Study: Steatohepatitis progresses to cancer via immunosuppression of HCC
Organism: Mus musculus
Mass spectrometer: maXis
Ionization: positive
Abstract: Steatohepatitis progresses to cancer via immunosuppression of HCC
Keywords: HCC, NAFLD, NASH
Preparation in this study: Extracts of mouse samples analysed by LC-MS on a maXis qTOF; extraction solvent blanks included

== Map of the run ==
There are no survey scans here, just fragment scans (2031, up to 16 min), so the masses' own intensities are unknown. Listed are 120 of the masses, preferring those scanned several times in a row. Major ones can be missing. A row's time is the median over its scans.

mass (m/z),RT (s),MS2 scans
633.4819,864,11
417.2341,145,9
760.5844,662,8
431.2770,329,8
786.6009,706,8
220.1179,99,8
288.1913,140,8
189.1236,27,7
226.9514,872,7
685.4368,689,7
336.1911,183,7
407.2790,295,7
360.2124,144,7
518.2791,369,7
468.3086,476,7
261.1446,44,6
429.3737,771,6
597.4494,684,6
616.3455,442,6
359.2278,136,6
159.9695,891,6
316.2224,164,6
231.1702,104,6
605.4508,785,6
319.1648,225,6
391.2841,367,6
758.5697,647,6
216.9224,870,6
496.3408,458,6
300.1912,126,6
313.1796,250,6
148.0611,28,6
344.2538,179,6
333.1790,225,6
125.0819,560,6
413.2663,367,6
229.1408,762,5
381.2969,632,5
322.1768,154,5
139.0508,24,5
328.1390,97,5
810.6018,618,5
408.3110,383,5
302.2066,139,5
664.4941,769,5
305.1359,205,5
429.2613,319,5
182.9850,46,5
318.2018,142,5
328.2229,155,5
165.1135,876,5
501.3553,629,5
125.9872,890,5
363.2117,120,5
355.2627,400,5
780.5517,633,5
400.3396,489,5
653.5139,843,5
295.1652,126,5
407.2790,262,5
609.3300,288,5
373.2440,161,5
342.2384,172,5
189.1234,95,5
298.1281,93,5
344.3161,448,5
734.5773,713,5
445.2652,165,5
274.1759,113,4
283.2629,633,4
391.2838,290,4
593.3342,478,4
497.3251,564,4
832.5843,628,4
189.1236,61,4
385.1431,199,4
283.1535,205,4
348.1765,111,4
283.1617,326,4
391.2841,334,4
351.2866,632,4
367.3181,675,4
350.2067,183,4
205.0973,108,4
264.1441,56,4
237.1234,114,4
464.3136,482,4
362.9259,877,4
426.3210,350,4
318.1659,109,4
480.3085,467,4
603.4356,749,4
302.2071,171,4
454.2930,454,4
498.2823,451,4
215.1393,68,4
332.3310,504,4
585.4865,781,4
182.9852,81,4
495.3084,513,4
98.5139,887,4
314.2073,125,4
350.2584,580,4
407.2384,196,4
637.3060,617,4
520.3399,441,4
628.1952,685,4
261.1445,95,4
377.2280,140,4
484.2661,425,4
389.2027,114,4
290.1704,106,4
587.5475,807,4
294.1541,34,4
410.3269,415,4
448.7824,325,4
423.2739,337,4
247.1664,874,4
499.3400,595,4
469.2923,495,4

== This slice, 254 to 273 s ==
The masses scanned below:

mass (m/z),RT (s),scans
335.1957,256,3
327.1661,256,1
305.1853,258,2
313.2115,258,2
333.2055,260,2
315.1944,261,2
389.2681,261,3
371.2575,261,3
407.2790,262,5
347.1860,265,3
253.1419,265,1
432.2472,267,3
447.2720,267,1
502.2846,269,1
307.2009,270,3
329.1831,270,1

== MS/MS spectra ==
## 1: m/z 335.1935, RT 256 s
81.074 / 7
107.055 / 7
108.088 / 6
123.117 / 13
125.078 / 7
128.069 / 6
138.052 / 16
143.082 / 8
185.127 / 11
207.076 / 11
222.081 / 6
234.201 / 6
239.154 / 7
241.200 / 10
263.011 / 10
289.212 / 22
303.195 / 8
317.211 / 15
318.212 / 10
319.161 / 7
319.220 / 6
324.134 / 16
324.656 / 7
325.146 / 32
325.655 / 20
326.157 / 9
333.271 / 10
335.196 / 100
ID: Ion formula probably C16H28N2NaO4+. Another ion of the same compound would help confirm this.

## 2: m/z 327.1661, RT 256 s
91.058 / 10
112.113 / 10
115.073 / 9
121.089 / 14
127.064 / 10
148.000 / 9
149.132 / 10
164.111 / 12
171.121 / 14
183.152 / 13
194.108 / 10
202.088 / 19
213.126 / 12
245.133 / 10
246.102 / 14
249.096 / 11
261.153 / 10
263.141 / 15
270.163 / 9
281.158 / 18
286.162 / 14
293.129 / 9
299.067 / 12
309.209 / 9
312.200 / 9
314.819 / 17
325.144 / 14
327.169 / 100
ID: Ion formula probably C17H24N2NaO3+. Another ion of the same compound would help confirm this.

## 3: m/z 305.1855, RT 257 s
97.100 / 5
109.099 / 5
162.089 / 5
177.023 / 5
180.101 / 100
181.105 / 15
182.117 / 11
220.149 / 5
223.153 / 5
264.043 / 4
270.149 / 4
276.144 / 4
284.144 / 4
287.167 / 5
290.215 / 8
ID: C17H25N2O3+; most likely C17H24N2O3 as [M+H]+. No structure assigned. This scan alone may not settle the call. Estimated probability 0.74.
Assigned peaks:
- 97.100 = C7H13+
- 180.101 = C10H14NO2+
- 182.117 = C10H16NO2+
- 270.149 = C17H20NO2+ (loss of H2O + NH3)

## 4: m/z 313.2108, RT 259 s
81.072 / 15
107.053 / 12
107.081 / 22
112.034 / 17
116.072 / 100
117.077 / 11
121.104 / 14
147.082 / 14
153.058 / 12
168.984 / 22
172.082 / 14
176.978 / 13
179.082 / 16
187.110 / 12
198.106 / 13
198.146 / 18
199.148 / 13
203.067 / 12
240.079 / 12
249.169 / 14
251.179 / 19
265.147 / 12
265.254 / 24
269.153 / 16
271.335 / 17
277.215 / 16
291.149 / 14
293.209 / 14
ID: Ion formula probably C16H29N2O4+. This scan alone may not settle the call. Some main peaks are unassigned, so the spectrum may be mixed.

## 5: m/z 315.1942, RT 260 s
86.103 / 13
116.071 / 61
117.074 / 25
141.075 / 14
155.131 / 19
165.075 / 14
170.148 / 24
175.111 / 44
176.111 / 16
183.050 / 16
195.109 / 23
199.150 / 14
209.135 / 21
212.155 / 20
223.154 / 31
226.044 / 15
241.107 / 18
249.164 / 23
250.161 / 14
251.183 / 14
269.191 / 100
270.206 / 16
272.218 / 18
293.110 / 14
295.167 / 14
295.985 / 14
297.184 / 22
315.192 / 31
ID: Ion formula probably C20H27O3+. Some main peaks are unassigned, so the spectrum may be mixed.

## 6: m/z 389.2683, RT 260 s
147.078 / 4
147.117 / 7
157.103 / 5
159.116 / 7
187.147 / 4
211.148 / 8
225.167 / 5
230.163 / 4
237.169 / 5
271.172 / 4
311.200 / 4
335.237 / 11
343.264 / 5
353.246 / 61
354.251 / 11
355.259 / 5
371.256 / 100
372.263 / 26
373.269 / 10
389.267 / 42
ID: The ion is C24H37O4+. Estimated probability 1.00. Class: Steroids and steroid derivatives.
Candidates, with the chance of each:
- 3beta-Hydroxy-11-oxo-5beta-chol-8-en-24-oic Acid, CC(CCC(=O)O)C1CCC2C3=C(C(=O)CC21C)C1(C)CCC(O)CC1CC3 as [M+H]+: 0.04
- 3,12-Diketocholanic acid, CC(CCC(=O)O)C1CCC2C3CCC4CC(=O)CCC4(C)C3CC(=O)C12C as [M+H]+: 0.04
- 3beta,7alpha,12alpha-Trihydroxychol-5-en-24-oic Acid, CC(CCC(=O)O)C1CCC2C3C(O)C=C4CC(O)CCC4(C)C3CC(O)C12C as [M+H-H2O]+: 0.03
- something else: 0.89
Assigned peaks:
- 147.117 = C11H15+
- 159.116 = C12H15+
- 187.147 = C14H19+
- 211.148 = C16H19+
- 311.200 = C21H27O2+
- 335.237 = C24H31O+ (loss of 3 H2O)
- 343.264 = C23H35O2+ (loss of CH2O2)
- 353.246 = C24H33O2+ (loss of 2 H2O)
- 371.256 = C24H35O3+ (loss of H2O)
- 389.267 = precursor

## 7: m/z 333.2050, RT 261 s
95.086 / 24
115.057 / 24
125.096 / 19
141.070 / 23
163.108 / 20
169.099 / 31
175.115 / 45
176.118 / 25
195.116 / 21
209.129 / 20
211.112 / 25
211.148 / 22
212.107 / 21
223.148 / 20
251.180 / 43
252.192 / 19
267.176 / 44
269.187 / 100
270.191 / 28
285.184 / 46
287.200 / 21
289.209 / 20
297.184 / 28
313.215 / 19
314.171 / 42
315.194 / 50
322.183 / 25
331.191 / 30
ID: C20H29O4+; most likely C20H28O4 as [M+H]+. No structure assigned. Some main peaks are unassigned, so the spectrum may be mixed.

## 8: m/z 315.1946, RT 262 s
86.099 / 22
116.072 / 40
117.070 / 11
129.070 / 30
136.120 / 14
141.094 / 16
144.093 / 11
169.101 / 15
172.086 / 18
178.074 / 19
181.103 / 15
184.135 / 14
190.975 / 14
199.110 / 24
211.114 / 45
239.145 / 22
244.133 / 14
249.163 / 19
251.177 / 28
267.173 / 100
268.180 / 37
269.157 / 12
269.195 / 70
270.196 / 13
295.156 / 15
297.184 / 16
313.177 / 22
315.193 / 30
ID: The ion is C20H27O3+. Estimated probability 0.91.
Assigned peaks:
- 117.070 = C9H9+
- 129.070 = C10H9+
- 169.101 = C13H13+
- 181.103 = C14H13+
- 199.110 = C14H15O+
- 211.114 = C15H15O+
- 239.145 = C17H19O+ (loss of C3H8O2)
- 249.163 = C19H21+
- 251.177 = C19H23+ (loss of CH2O2 + H2O)
- 267.173 = C19H23O+ (loss of CH4O2)
- 297.184 = C20H25O2+ (loss of H2O)
- 315.193 = precursor

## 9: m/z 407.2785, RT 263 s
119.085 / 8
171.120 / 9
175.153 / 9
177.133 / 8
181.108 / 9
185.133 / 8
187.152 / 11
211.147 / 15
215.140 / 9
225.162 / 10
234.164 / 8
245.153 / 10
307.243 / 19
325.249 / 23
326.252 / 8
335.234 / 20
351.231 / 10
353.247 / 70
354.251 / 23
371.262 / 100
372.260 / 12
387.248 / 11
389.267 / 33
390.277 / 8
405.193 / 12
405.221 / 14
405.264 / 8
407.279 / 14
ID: The ion is C24H39O5+.

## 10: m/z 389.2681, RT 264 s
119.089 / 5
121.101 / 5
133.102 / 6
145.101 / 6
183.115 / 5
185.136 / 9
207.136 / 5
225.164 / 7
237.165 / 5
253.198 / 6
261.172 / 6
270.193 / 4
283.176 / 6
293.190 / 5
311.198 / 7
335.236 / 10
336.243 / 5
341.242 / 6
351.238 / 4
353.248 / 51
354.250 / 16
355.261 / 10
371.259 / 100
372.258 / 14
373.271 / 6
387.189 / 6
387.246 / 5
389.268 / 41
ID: The ion is C24H37O4+. Estimated probability 1.00. Class: Steroids and steroid derivatives.
Assigned peaks:
- 121.101 = C9H13+
- 133.102 = C10H13+
- 145.101 = C11H13+
- 207.136 = C13H19O2+
- 225.164 = C17H21+
- 253.198 = C19H25+
- 293.190 = C21H25O+
- 311.198 = C21H27O2+
- 335.236 = C24H31O+ (loss of 3 H2O)
- 353.248 = C24H33O2+ (loss of 2 H2O)
- 371.259 = C24H35O3+ (loss of H2O)
- 389.268 = precursor

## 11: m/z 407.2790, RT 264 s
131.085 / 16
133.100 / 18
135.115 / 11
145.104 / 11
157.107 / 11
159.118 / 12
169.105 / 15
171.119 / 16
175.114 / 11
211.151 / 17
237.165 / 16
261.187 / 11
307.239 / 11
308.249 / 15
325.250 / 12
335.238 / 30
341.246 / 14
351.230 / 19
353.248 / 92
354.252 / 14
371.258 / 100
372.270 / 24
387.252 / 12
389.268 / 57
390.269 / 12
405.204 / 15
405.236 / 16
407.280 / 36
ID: The ion is C24H39O5+. Estimated probability 1.00. Class: Steroids and steroid derivatives.
Assigned peaks:
- 131.085 = C10H11+
- 133.100 = C10H13+
- 159.118 = C12H15+
- 261.187 = C17H25O2+
- 307.239 = C23H31+
- 325.250 = C23H33O+
- 335.238 = C24H31O+
- 341.246 = C23H33O2+
- 353.248 = C24H33O2+ (loss of 3 H2O)
- 371.258 = C24H35O3+ (loss of 2 H2O)
- 389.268 = C24H37O4+ (loss of H2O)
- 407.280 = precursor

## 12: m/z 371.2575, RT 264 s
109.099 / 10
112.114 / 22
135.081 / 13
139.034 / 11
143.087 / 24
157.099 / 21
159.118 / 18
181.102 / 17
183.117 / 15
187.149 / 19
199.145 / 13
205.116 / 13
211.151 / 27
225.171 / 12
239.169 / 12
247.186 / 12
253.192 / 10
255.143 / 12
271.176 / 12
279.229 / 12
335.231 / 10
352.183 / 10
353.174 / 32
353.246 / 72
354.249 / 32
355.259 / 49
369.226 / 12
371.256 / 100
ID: Ion formula probably C24H35O3+.

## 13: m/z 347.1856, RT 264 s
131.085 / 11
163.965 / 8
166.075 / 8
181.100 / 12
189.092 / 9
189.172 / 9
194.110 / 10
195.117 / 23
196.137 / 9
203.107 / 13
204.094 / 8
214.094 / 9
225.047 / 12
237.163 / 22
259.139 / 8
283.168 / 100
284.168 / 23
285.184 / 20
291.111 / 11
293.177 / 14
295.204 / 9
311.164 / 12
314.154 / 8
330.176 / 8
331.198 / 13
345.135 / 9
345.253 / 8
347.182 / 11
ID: The ion is C20H27O5+. Estimated probability 0.95.
Assigned peaks:
- 131.085 = C10H11+
- 181.100 = C14H13+
- 189.092 = C12H13O2+
- 195.117 = C15H15+
- 203.107 = C13H15O2+
- 237.163 = C18H21+
- 283.168 = C19H23O2+ (loss of CH2O2 + H2O)
- 285.184 = C19H25O2+ (loss of CH2O3)
- 293.177 = C17H25O4+ (loss of C3H2O)
- 311.164 = C20H23O3+ (loss of 2 H2O)
- 347.182 = precursor

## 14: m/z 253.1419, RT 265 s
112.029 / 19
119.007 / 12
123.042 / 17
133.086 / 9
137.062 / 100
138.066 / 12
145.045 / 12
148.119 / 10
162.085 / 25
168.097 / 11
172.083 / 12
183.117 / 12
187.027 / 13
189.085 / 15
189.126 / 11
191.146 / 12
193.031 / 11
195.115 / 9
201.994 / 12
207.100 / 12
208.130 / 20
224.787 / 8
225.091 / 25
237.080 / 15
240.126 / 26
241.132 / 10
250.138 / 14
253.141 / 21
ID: Ion formula probably C14H21O4+. This scan alone may not settle the call. Some main peaks are unassigned, so the spectrum may be mixed.

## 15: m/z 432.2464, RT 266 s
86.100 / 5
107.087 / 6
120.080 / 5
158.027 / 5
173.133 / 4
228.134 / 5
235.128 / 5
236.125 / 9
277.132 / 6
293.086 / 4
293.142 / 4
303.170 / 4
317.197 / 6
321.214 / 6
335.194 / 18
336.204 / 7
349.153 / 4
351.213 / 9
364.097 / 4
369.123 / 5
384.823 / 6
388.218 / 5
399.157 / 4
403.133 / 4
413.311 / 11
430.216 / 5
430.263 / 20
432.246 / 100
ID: C21H35N3NaO5+; most likely C21H35N3O5 as [M+Na]+. No structure assigned. Estimated probability 0.91. Class: Carboxylic acids and derivatives. Another ion of the same compound would help confirm this.
Assigned peaks:
- 120.080 = C8H10N+
- 173.133 = C13H17+
- 277.132 = C18H17N2O+
- 388.218 = C19H31N3NaO4+ (loss of C2H4O)
- 432.246 = precursor

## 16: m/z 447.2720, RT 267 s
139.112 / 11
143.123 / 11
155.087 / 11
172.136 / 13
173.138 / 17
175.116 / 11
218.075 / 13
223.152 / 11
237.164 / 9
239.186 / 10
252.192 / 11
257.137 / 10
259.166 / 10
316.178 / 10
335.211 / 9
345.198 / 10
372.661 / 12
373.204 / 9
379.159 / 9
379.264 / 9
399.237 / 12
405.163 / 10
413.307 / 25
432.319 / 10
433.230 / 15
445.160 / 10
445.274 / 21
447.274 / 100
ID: Ion formula probably C24H40NaO6+. This scan alone may not settle the call.

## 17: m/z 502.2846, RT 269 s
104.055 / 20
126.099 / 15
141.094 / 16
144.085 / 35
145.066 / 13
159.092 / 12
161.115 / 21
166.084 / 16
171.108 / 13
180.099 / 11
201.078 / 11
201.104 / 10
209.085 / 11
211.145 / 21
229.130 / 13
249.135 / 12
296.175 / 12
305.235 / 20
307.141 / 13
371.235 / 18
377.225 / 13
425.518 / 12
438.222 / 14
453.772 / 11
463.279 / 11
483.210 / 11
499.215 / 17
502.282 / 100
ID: Ion formula probably C26H40N5O3S+. This scan alone may not settle the call. Estimated probability 0.68.
Assigned peaks:
- 144.085 = C7H14NS+
- 159.092 = C10H11N2+
- 201.078 = C10H9N4O+
- 209.085 = C9H13N4S+
- 211.145 = C11H19N2O2+
- 229.130 = C9H17N4O3+
- 307.141 = C19H19N2O2+
- 438.222 = C25H32N3O2S+
- 502.282 = precursor

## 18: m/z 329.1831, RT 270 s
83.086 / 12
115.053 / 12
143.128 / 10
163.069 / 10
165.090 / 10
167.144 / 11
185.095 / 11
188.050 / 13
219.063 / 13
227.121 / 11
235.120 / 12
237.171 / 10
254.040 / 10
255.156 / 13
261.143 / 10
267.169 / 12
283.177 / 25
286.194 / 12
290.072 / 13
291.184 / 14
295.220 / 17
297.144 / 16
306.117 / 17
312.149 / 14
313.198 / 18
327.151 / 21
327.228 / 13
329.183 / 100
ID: Ion formula probably C17H26N2NaO3+. Another ion of the same compound would help confirm this.

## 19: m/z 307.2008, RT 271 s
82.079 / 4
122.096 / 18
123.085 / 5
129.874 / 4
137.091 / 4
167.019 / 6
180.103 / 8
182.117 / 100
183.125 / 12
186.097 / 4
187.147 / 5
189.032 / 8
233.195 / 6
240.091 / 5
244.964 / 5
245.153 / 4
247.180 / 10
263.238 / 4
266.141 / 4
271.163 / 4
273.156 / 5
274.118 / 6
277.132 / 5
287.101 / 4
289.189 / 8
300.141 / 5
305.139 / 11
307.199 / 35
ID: Ion formula probably C17H27N2O3+. This scan alone may not settle the call. Estimated probability 0.83.
Assigned peaks:
- 122.096 = C8H12N+
- 137.091 = C4H13N2O3+
- 180.103 = C10H14NO2+
- 182.117 = C10H16NO2+
- 187.147 = C14H19+
- 245.153 = C16H21O2+ (loss of CH6N2O)
- 247.180 = C15H23N2O+ (loss of C2H4O2)
- 289.189 = C17H25N2O2+ (loss of H2O)
- 307.199 = precursor

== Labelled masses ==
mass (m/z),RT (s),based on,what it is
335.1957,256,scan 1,tentatively C16H28N2NaO4+
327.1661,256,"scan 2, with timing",probably [M+Na]+ of the molecule that gives 305.1853 (C17H24N2O3)
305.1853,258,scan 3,probably C17H24N2O3 [M+H]+
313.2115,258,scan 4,tentatively C16H29N2O4+ (the spectrum may be mixed)
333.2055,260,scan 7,probably C20H28O4 [M+H]+ (the spectrum may be mixed)
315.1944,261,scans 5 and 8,tentatively C20H27O3+ (the spectrum may be mixed)
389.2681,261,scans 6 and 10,C24H37O4+
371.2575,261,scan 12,tentatively C24H35O3+
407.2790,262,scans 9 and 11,probably C24H39O5+
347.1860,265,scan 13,C20H27O5+
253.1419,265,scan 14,tentatively C14H21O4+ (the spectrum may be mixed)
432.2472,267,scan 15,probably C21H35N3O5 [M+Na]+
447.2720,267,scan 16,tentatively C24H40NaO6+
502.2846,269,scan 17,tentatively C26H40N5O3S+
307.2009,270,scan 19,tentatively C17H27N2O3+
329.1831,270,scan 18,tentatively C17H26N2NaO3+

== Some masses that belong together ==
- At 258 s, 2 masses probably come from one molecule, C17H24N2O3: 305.1853 [M+H]+ and 327.1661 [M+Na]+.